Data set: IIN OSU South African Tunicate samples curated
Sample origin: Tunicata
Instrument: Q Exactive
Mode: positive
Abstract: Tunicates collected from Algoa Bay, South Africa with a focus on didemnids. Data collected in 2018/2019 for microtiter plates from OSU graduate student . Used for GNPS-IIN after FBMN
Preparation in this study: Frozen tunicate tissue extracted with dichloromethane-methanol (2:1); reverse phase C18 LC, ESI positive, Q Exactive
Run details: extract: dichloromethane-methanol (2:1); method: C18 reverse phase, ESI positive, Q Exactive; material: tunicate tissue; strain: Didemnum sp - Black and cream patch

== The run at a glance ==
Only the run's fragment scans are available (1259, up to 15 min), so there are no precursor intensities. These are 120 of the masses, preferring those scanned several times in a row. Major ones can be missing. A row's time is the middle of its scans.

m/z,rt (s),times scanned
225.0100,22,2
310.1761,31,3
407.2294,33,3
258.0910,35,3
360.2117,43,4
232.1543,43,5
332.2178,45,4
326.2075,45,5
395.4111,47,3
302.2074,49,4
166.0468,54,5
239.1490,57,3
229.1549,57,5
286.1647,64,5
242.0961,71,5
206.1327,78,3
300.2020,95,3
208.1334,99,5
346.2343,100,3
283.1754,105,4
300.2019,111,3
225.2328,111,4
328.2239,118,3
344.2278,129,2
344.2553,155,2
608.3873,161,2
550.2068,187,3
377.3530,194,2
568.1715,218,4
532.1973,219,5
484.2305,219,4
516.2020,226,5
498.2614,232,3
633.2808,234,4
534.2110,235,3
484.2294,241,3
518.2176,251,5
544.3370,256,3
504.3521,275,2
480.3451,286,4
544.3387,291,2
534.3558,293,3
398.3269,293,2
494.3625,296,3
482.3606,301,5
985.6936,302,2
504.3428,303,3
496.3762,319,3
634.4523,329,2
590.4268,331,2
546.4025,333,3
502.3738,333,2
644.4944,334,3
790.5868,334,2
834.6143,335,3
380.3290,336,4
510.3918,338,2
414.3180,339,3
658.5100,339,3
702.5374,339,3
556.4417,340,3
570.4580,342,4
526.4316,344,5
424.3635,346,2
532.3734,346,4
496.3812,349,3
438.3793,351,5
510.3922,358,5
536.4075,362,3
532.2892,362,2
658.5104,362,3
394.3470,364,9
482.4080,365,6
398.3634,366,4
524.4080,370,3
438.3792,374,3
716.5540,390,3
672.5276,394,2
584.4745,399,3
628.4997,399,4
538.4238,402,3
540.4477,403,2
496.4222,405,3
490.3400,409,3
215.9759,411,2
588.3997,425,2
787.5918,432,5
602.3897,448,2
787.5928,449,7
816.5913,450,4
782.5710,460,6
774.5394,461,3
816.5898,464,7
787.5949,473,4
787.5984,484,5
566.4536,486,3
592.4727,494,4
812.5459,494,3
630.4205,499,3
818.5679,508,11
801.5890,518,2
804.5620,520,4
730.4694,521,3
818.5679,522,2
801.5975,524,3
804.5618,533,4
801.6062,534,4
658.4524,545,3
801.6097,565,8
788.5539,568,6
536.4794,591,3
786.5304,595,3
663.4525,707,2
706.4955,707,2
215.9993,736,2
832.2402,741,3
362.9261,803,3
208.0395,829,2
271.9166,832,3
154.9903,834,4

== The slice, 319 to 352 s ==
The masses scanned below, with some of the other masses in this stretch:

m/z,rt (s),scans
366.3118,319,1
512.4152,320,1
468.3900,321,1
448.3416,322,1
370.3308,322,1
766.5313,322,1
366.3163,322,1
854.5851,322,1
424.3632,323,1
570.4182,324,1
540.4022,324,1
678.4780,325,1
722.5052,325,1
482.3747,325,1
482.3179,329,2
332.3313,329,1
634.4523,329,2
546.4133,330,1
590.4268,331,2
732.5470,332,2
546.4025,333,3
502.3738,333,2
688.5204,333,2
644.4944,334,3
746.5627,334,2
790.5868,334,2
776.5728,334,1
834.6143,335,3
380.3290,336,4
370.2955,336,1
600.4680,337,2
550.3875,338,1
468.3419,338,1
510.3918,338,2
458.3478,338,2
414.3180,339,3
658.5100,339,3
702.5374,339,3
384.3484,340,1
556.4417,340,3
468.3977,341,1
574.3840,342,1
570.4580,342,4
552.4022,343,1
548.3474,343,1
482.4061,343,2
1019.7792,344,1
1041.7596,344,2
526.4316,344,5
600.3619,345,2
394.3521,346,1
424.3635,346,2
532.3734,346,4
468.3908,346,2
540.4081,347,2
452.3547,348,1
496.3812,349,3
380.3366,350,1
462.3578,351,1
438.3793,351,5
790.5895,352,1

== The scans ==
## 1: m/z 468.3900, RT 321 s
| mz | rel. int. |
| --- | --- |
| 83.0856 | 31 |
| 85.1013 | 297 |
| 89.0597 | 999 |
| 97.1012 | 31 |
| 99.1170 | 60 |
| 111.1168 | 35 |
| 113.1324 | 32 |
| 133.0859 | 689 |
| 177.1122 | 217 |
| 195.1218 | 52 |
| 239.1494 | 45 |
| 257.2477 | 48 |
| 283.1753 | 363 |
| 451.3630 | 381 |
Neutral losses: NH3 to 451.3630. Likely formula C24H50O7 ([M+NH4]+, ion C24H54NO7+). Likely class: Organooxygen compounds.
Possible structures for C24H50O7 [M+NH4]+ (probability): Hexaethylene glycol monododecyl ether, CCCCCCCCCCCCOCCOCCOCCOCCOCCOCCO: 38%; CCCCCCCCCCC(C)OCCOCCOCCOCCOCCOCCO (in silico): 5%; none of these: 57%

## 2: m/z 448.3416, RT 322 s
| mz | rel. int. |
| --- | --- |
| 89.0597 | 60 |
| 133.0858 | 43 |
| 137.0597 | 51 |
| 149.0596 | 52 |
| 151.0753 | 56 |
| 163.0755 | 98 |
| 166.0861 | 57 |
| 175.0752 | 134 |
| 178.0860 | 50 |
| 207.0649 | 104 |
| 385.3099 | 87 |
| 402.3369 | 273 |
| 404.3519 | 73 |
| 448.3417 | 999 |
Composition C27H46NO4+; not identified further.

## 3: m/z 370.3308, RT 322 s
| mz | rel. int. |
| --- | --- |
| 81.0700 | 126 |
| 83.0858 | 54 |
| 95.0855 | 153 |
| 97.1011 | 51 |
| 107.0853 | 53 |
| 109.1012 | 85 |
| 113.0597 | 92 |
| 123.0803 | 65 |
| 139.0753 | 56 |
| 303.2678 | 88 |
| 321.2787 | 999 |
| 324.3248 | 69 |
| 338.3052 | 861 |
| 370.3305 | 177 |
Composition C22H44NO3+; not identified further.

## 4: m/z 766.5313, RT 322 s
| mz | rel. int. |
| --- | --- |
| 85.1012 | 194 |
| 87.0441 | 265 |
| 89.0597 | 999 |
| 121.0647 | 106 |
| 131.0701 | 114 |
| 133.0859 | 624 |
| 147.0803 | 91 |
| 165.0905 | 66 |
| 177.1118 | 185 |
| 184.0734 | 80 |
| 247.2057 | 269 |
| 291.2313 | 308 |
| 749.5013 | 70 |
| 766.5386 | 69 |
[M+NH4]+ of C39H72O13; a weak lead is CCCCCCCCCc1ccc(OCCOCCOCCOCCOCCOCCOCCOCCOCCOCCOCCOCCO)cc1 or something close to it.
Possible structures for C39H72O13 [M+NH4]+ (probability): CCCCCCCCCc1ccc(OCCOCCOCCOCCOCCOCCOCCOCCOCCOCCOCCOCCO)cc1: 33%; CCCCCCC(C)(C)c1ccc(OCCOCCOCCOCCOCCOCCOCCOCCOCCOCCOCCOCCO)cc1: 4%; none of these: 63%

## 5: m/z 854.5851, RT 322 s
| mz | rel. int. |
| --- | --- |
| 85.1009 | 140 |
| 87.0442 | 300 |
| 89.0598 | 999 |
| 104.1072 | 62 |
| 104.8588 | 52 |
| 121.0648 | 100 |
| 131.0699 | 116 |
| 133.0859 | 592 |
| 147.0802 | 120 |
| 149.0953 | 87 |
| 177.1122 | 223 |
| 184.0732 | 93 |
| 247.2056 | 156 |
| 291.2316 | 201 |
[M+NH4]+ of C43H80O15; best candidate, uncertain: CCCCCCCCCc1ccc(OCCOCCOCCOCCOCCOCCOCCOCCOCCOCCOCCOCCOCCOCCO)cc1.
Possible structures for C43H80O15 [M+NH4]+ (probability): CCCCCCCCCc1ccc(OCCOCCOCCOCCOCCOCCOCCOCCOCCOCCOCCOCCOCCOCCO)cc1: 53%; CCCCCCC(C)(C)c1ccc(OCCOCCOCCOCCOCCOCCOCCOCCOCCOCCOCCOCCOCCOCCO)cc1: 5%; none of these: 42%

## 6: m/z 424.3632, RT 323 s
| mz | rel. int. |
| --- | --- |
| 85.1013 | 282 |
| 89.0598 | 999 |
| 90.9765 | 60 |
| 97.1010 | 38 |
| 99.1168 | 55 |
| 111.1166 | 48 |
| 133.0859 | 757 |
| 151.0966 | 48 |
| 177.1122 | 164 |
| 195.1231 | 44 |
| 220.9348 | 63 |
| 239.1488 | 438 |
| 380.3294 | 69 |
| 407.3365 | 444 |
Neutral losses: NH3 to 407.3365. Likely Laureth-5, CCCCCCCCCCCCOCCOCCOCCOCCOCCO or a close isomer (C22H46O6, [M+NH4]+). Likely class: Organooxygen compounds.

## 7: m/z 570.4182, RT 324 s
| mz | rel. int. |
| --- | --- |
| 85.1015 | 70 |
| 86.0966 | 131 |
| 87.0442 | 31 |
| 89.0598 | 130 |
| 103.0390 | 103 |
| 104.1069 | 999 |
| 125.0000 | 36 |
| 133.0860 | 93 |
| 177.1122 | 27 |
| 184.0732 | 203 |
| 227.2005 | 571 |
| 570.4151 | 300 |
By mass alone: 104.1069 C5H14NO+, 103.0390 C4H7O3+, 89.0598 C4H9O2+, 86.0966 C5H12N+, 85.1015 C6H13+. Formula candidates: C35H56NO5+ 0.16.

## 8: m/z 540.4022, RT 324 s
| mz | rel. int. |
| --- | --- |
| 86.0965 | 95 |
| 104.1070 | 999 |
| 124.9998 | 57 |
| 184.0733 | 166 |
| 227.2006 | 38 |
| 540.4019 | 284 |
Composition C27H59NO7P+; not identified further. Likely class: Glycerophospholipids.

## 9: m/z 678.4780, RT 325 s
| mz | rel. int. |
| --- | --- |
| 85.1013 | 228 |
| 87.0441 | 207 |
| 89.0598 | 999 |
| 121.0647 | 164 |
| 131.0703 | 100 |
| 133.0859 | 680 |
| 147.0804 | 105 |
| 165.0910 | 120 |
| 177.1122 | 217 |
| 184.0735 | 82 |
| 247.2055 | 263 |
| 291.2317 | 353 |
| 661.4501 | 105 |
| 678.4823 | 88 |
Neutral losses: NH3 to 661.4501. [M+NH4]+ of C35H64O11; a weak lead is CCCCCCCCCc1ccc(OCCOCCOCCOCCOCCOCCOCCOCCOCCOCCO)cc1 or something close to it. Likely class: Phenol ethers.
Possible structures for C35H64O11 [M+NH4]+ (probability): CCCCCCCCCc1ccc(OCCOCCOCCOCCOCCOCCOCCOCCOCCOCCO)cc1: 18%; CCCCCCC(C)(C)c1ccc(OCCOCCOCCOCCOCCOCCOCCOCCOCCOCCO)cc1: 14%; CC(C)CC(C)CC(C)c1ccc(OCCOCCOCCOCCOCCOCCOCCOCCOCCOCCO)cc1: 6%; none of these: 62%

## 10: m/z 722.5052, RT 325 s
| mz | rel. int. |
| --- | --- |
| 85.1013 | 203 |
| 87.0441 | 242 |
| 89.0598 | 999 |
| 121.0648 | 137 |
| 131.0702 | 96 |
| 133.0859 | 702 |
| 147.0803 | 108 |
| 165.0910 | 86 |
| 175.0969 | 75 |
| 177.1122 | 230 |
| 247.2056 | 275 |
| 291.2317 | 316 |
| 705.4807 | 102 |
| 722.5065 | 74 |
Neutral losses: NH3 to 705.4807. [M+NH4]+ of C37H68O12; a weak lead is CCCCCCCCCc1ccc(OCCOCCOCCOCCOCCOCCOCCOCCOCCOCCOCCO)cc1 or something close to it. Likely class: Phenol ethers.
Possible structures for C37H68O12 [M+NH4]+ (probability): CCCCCCCCCc1ccc(OCCOCCOCCOCCOCCOCCOCCOCCOCCOCCOCCO)cc1: 34%; CCCCCCC(C)(C)c1ccc(OCCOCCOCCOCCOCCOCCOCCOCCOCCOCCOCCO)cc1: 9%; CCC(C)CCC(CC)c1ccc(OCCOCCOCCOCCOCCOCCOCCOCCOCCOCCOCCO)cc1: 4%; none of these: 53%

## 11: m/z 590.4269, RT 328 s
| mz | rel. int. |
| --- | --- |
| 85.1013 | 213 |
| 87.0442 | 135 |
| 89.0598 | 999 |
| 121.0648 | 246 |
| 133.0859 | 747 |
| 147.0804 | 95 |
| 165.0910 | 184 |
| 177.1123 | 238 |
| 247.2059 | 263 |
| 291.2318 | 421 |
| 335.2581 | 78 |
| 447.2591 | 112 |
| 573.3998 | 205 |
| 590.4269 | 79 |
Neutral losses: NH3 to 573.3998. [M+NH4]+ of C31H56O9; a weak lead is CCCCCCCCCc1ccc(OCCOCCOCCOCCOCCOCCOCCOCCO)cc1 or something close to it. Likely class: Phenol ethers.
Possible structures for C31H56O9 [M+NH4]+ (probability): CCCCCCCCCc1ccc(OCCOCCOCCOCCOCCOCCOCCOCCO)cc1: 30%; CCCCCCC(C)(C)c1ccc(OCCOCCOCCOCCOCCOCCOCCOCCO)cc1: 20%; none of these: 50%

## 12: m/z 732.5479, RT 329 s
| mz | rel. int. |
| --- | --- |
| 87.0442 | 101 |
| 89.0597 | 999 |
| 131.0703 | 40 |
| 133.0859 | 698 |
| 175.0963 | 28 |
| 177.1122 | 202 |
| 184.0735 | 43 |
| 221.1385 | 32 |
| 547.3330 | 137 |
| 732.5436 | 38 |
[M+NH4]+ of C36H74O13; a weak lead is CCCCCCCCCCCCOCCOCCOCCOCCOCCOCCOCCOCCOCCOCCOCCOCCO or something close to it. Likely class: Organooxygen compounds.

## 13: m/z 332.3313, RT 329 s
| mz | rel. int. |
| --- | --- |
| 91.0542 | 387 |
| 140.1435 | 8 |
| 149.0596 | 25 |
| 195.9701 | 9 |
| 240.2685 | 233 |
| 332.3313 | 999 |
Benzyl-dimethyl-tetradecylammonium, CCCCCCCCCCCCCC[N+](C)(C)Cc1ccccc1 or a close isomer (C23H42N, [M]+). Likely class: Benzene and substituted derivatives.

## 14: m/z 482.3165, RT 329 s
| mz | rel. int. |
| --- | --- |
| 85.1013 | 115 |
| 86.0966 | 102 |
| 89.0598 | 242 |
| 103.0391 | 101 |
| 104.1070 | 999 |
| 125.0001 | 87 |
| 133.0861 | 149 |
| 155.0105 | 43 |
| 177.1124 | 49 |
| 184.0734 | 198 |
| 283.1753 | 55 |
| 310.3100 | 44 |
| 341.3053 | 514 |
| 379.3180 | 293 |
By mass alone: 133.0861 C6H13O3+, 104.1070 C5H14NO+, 89.0598 C4H9O2+, 86.0966 C5H12N+, 85.1013 C6H13+.

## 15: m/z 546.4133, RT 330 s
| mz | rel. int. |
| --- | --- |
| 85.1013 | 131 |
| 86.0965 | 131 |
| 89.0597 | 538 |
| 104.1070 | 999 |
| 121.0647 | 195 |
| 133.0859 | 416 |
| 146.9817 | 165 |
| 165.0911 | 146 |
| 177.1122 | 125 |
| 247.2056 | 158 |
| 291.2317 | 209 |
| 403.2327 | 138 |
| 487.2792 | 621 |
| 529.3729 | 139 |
By mass alone: 104.1070 C5H14NO+, 89.0597 C4H9O2+, 86.0965 C5H12N+, 85.1013 C6H13+.

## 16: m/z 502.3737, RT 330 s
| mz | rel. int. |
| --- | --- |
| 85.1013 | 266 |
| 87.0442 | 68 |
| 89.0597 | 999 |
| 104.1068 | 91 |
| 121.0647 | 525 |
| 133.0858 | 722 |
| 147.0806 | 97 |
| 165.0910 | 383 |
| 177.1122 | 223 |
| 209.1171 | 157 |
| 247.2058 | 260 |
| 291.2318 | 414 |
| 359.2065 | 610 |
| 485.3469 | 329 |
Composition C27H52NO7+; not identified further. Likely class: Benzene and substituted derivatives.

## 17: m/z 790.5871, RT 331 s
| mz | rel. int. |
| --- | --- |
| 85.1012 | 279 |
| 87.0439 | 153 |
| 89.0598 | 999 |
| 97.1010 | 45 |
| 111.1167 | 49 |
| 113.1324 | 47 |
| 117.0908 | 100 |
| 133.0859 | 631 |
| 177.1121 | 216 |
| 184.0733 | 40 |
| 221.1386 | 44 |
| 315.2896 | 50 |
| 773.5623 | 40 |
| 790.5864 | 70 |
Likely formula C39H80O14 ([M+NH4]+, ion C39H84NO14+).
Possible structures for C39H80O14 [M+NH4]+ (probability): CCCCCCCCCCCCCOCCOCCOCCOCCOCCOCCOCCOCCOCCOCCOCCOCCOCCO: 45%; CC(C)CCCCCCCCCCOCCOCCOCCOCCOCCOCCOCCOCCOCCOCCOCCOCCOCCO: 5%; none of these: 50%

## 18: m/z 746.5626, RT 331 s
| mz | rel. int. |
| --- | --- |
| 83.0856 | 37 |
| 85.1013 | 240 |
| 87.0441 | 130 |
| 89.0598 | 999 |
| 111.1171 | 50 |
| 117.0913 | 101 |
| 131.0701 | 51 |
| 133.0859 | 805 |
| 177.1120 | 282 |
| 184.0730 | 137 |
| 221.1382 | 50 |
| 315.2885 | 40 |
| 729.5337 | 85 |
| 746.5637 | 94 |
[M+NH4]+ of C37H76O13; a weak lead is CCCCCCCCCCCCCOCCOCCOCCOCCOCCOCCOCCOCCOCCOCCOCCOCCO or something close to it.
Possible structures for C37H76O13 [M+NH4]+ (probability): CCCCCCCCCCCCCOCCOCCOCCOCCOCCOCCOCCOCCOCCOCCOCCOCCO: 37%; CC(C)CCCCCCCCCCOCCOCCOCCOCCOCCOCCOCCOCCOCCOCCOCCOCCO: 4%; none of these: 59%

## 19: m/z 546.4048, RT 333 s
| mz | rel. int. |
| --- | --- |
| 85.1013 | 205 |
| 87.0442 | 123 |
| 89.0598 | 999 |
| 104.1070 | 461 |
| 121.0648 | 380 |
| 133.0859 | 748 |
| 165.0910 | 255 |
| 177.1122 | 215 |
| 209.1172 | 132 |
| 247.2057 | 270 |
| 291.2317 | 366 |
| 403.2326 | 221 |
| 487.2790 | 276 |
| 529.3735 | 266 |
Ion formula probably C29H56NO8+.

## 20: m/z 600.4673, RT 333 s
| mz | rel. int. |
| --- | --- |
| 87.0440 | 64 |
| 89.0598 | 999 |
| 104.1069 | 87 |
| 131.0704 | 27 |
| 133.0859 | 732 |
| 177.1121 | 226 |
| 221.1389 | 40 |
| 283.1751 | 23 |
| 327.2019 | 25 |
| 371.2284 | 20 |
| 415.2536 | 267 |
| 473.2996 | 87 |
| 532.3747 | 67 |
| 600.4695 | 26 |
Likely Polidocanol, CCCCCCCCCCCCOCCOCCOCCOCCOCCOCCOCCOCCOCCO or a close isomer (C30H62O10, [M+NH4]+). Likely class: Organooxygen compounds.

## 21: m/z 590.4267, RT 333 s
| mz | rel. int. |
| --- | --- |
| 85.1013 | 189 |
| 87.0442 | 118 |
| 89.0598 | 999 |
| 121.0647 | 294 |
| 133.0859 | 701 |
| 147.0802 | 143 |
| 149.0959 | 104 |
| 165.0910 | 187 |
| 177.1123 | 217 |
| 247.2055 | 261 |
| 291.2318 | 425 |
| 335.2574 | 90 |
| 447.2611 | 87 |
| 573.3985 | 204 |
Neutral losses: NH3 to 573.3985. [M+NH4]+ of C31H56O9; a weak lead is CCCCCCCCCc1ccc(OCCOCCOCCOCCOCCOCCOCCOCCO)cc1 or something close to it. Likely class: Phenol ethers.
Possible structures for C31H56O9 [M+NH4]+ (probability): CCCCCCCCCc1ccc(OCCOCCOCCOCCOCCOCCOCCOCCO)cc1: 30%; CCCCCCC(C)(C)c1ccc(OCCOCCOCCOCCOCCOCCOCCOCCO)cc1: 20%; none of these: 50%

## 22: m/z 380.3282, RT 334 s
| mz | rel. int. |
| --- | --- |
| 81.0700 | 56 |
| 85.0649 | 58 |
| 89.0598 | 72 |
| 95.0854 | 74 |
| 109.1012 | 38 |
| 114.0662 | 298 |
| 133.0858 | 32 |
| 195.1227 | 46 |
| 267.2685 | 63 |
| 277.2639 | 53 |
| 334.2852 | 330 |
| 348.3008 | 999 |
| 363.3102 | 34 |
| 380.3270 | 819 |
Composition C22H42N3O2+; not identified further.

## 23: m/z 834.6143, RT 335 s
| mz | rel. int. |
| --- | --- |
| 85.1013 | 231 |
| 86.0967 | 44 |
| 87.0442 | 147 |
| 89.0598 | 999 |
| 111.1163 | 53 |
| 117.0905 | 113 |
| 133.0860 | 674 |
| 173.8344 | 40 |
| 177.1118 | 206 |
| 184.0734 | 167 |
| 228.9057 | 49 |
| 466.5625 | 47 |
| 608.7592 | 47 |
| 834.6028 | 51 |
[M+NH4]+ of C41H84O15; a weak lead is CCCCCCCCCCCCCOCCOCCOCCOCCOCCOCCOCCOCCOCCOCCOCCOCCOCCOCCO or something close to it. Likely class: Organooxygen compounds.
Possible structures for C41H84O15 [M+NH4]+ (probability): CCCCCCCCCCCCCOCCOCCOCCOCCOCCOCCOCCOCCOCCOCCOCCOCCOCCOCCO: 37%; CC(C)CCCCCCCCCCOCCOCCOCCOCCOCCOCCOCCOCCOCCOCCOCCOCCOCCOCCO: 5%; none of these: 58%

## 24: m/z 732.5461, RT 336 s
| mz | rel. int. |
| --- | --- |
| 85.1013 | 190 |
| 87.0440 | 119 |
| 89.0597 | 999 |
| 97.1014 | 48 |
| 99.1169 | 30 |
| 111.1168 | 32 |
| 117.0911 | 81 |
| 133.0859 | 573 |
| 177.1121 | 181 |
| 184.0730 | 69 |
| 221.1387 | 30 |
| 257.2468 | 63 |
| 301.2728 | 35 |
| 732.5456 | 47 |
[M+NH4]+ of C36H74O13; a weak lead is CCCCCCCCCCCCOCCOCCOCCOCCOCCOCCOCCOCCOCCOCCOCCOCCO or something close to it. Likely class: Organooxygen compounds.

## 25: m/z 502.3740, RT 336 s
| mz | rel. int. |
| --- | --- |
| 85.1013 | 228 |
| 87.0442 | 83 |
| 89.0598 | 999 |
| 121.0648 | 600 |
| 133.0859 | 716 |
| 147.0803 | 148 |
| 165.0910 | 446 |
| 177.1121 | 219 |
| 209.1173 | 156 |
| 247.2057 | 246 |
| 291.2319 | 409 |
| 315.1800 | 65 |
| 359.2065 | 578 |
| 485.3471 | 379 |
Neutral losses: NH3 to 485.3471. Likely formula C27H48O7 ([M+NH4]+, ion C27H52NO7+). Likely class: Benzene and substituted derivatives.
Possible structures for C27H48O7 [M+NH4]+ (probability): CCCCCCC(C)(C)c1ccc(OCCOCCOCCOCCOCCOCCO)cc1: 21%; CCCCCCCCCc1ccc(OCCOCCOCCOCCOCCOCCO)cc1: 14%; none of these: 65%

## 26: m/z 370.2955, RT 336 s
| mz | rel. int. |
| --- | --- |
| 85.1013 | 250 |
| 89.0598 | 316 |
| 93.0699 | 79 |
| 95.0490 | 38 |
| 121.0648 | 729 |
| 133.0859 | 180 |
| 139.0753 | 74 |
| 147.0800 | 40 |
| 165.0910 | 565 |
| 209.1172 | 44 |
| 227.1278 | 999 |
Likely formula C21H36O4 ([M+NH4]+, ion C21H40NO4+). Likely class: Phenol ethers.
Possible structures for C21H36O4 [M+NH4]+ (probability): CCCCCCC(C)(C)c1ccc(OCCOCCOCCO)cc1: 29%; none of these: 71%

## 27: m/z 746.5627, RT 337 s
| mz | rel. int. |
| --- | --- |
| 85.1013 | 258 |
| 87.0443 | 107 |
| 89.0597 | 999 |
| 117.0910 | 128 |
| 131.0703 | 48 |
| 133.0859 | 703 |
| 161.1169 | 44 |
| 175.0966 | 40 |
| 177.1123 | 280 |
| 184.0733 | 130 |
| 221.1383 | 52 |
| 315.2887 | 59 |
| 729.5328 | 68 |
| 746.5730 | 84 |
[M+NH4]+ of C37H76O13; a weak lead is CCCCCCCCCCCCCOCCOCCOCCOCCOCCOCCOCCOCCOCCOCCOCCOCCO or something close to it.
Possible structures for C37H76O13 [M+NH4]+ (probability): CCCCCCCCCCCCCOCCOCCOCCOCCOCCOCCOCCOCCOCCOCCOCCOCCO: 37%; CC(C)CCCCCCCCCCOCCOCCOCCOCCOCCOCCOCCOCCOCCOCCOCCOCCO: 4%; none of these: 59%

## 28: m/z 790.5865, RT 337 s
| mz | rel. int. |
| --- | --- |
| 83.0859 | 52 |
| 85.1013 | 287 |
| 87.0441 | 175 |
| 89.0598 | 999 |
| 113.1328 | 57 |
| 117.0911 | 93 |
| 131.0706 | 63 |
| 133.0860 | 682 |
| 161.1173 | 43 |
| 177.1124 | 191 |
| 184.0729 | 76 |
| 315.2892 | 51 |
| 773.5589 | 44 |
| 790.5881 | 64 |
Likely formula C39H80O14 ([M+NH4]+, ion C39H84NO14+).
Possible structures for C39H80O14 [M+NH4]+ (probability): CCCCCCCCCCCCCOCCOCCOCCOCCOCCOCCOCCOCCOCCOCCOCCOCCOCCO: 45%; CC(C)CCCCCCCCCCOCCOCCOCCOCCOCCOCCOCCOCCOCCOCCOCCOCCOCCO: 5%; none of these: 50%

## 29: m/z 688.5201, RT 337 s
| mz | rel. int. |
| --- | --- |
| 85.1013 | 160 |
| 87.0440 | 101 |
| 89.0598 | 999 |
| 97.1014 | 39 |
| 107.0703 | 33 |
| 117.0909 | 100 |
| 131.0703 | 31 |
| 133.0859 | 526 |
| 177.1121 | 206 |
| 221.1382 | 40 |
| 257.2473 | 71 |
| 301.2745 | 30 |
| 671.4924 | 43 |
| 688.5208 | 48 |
Level 3: related to the [M+NH4]+ ion of Polidocanol, CCCCCCCCCCCCOCCOCCOCCOCCOCCOCCOCCOCCOCCO, with +C4H8O2 (+88.0524 Da). Formula C34H70O12, [M+NH4]+. Treat the relationship as a lead only.

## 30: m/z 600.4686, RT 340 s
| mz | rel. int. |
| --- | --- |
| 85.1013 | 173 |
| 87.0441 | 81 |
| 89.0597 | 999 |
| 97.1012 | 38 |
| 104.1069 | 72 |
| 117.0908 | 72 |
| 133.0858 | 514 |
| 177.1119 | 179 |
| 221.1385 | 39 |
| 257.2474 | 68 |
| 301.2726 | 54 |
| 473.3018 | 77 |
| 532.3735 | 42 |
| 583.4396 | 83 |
Composition C30H66NO10+; not identified further. Likely class: Organooxygen compounds.

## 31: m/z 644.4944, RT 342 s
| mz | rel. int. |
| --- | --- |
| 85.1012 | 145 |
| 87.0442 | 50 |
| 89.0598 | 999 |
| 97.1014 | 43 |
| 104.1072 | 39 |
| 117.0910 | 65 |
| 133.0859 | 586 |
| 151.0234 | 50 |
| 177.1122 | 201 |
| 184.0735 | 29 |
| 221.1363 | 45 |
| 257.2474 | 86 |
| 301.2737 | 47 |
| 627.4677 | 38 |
[M+NH4]+ of C32H66O11; a weak lead is CCCCCCCCCCCCOCCOCCOCCOCCOCCOCCOCCOCCOCCOCCO or something close to it. Likely class: Organooxygen compounds.

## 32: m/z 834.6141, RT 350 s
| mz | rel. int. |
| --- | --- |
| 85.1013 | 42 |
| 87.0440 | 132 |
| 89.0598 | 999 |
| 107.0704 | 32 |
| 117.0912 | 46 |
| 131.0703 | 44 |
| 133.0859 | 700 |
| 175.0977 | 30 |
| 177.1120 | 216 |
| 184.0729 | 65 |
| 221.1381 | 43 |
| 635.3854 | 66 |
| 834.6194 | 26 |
[M+NH4]+ of C41H84O15; a weak lead is CCCCCCCCCCCCCOCCOCCOCCOCCOCCOCCOCCOCCOCCOCCOCCOCCOCCOCCO or something close to it.

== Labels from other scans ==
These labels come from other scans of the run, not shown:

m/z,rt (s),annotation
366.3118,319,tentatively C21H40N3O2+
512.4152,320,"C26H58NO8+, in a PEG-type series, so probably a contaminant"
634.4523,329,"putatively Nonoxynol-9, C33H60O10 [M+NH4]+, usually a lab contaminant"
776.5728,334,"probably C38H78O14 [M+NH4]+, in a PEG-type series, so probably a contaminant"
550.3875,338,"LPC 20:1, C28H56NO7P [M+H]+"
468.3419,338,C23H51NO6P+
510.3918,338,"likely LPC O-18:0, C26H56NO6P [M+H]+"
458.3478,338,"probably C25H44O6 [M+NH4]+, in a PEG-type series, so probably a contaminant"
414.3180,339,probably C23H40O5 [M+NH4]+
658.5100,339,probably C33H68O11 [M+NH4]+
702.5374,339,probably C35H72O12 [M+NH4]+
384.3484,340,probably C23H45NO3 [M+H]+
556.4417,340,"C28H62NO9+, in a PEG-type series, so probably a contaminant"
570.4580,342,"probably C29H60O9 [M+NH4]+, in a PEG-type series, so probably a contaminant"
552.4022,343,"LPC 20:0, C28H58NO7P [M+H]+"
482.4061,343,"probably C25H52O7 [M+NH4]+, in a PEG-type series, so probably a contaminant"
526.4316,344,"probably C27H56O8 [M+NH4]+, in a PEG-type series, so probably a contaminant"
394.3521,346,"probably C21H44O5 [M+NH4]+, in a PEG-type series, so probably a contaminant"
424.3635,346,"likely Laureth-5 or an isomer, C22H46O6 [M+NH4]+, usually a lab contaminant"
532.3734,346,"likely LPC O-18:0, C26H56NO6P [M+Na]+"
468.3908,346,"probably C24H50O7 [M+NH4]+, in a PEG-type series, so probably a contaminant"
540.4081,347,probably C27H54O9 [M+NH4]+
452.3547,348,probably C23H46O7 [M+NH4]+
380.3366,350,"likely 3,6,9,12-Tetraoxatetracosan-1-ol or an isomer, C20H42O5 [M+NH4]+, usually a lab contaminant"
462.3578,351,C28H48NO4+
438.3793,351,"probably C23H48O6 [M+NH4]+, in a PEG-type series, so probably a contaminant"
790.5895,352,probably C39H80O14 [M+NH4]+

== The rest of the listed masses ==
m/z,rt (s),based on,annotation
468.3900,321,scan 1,"probably C24H50O7 [M+NH4]+, in a PEG-type series, so probably a contaminant"
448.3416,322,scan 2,C27H46NO4+
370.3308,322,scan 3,C22H44NO3+
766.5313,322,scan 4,"tentatively CCCCCCCCCc1ccc(OCCOCCOCCOCCOCCOCCOCCOCCOCCOCCOCCOCCO)cc1 or an isomer, C39H72O13 [M+NH4]+, usually a lab contaminant"
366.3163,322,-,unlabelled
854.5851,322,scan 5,"tentatively CCCCCCCCCc1ccc(OCCOCCOCCOCCOCCOCCOCCOCCOCCOCCOCCOCCOCCOCCO)cc1, C43H80O15 [M+NH4]+, usually a lab contaminant"
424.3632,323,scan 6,"likely Laureth-5 or an isomer, C22H46O6 [M+NH4]+, usually a lab contaminant"
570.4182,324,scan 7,unlabelled
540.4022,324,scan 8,C27H59NO7P+
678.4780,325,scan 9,"tentatively CCCCCCCCCc1ccc(OCCOCCOCCOCCOCCOCCOCCOCCOCCOCCO)cc1 or an isomer, C35H64O11 [M+NH4]+, usually a lab contaminant"
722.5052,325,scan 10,"tentatively CCCCCCCCCc1ccc(OCCOCCOCCOCCOCCOCCOCCOCCOCCOCCOCCO)cc1 or an isomer, C37H68O12 [M+NH4]+, usually a lab contaminant"
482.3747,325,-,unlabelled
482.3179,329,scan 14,unlabelled
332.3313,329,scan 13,"Benzyl-dimethyl-tetradecylammonium or an isomer, C23H42N [M]+, usually a lab contaminant"
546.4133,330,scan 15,unlabelled
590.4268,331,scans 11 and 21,"tentatively CCCCCCCCCc1ccc(OCCOCCOCCOCCOCCOCCOCCOCCO)cc1 or an isomer, C31H56O9 [M+NH4]+, usually a lab contaminant"
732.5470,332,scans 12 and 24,"tentatively CCCCCCCCCCCCOCCOCCOCCOCCOCCOCCOCCOCCOCCOCCOCCOCCO or an isomer, C36H74O13 [M+NH4]+, usually a lab contaminant"
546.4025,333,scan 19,"tentatively C29H56NO8+, in a PEG-type series, so probably a contaminant"
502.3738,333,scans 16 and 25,"probably C27H48O7 [M+NH4]+, in a PEG-type series, so probably a contaminant"
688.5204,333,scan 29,"probably C34H70O12 [M+NH4]+, in a PEG-type series, so probably a contaminant"
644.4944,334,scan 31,"tentatively CCCCCCCCCCCCOCCOCCOCCOCCOCCOCCOCCOCCOCCOCCO or an isomer, C32H66O11 [M+NH4]+, usually a lab contaminant"
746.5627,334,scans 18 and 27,"tentatively CCCCCCCCCCCCCOCCOCCOCCOCCOCCOCCOCCOCCOCCOCCOCCOCCO or an isomer, C37H76O13 [M+NH4]+, usually a lab contaminant"
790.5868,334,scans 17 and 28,probably C39H80O14 [M+NH4]+
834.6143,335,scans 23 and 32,"tentatively CCCCCCCCCCCCCOCCOCCOCCOCCOCCOCCOCCOCCOCCOCCOCCOCCOCCOCCO or an isomer, C41H84O15 [M+NH4]+, usually a lab contaminant"
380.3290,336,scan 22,C22H42N3O2+
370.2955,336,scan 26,probably C21H36O4 [M+NH4]+
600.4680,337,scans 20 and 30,"likely Polidocanol or an isomer, C30H62O10 [M+NH4]+, usually a lab contaminant"
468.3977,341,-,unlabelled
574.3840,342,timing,probably [M+Na]+ of the molecule that gives 552.4022 (LPC 20:0)
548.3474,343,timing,probably [M+K]+ of the molecule that gives 532.3734 (likely LPC O-18:0)
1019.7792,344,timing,probably [2M+H]+ of the molecule that gives 532.3734 (likely LPC O-18:0)
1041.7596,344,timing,probably [2M+Na]+ of the molecule that gives 532.3734 (likely LPC O-18:0)
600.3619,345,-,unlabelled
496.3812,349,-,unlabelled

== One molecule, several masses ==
- At 343 s, 2 masses probably come from one molecule, LPC 20:0 (C28H58NO7P): 552.4022 [M+H]+ and 574.3840 [M+Na]+.
- At 346 s, 4 masses probably come from one molecule, likely LPC O-18:0 (C26H56NO6P): 532.3734 [M+Na]+, 548.3474 [M+K]+, 1019.7792 [2M+H]+ and 1041.7596 [2M+Na]+.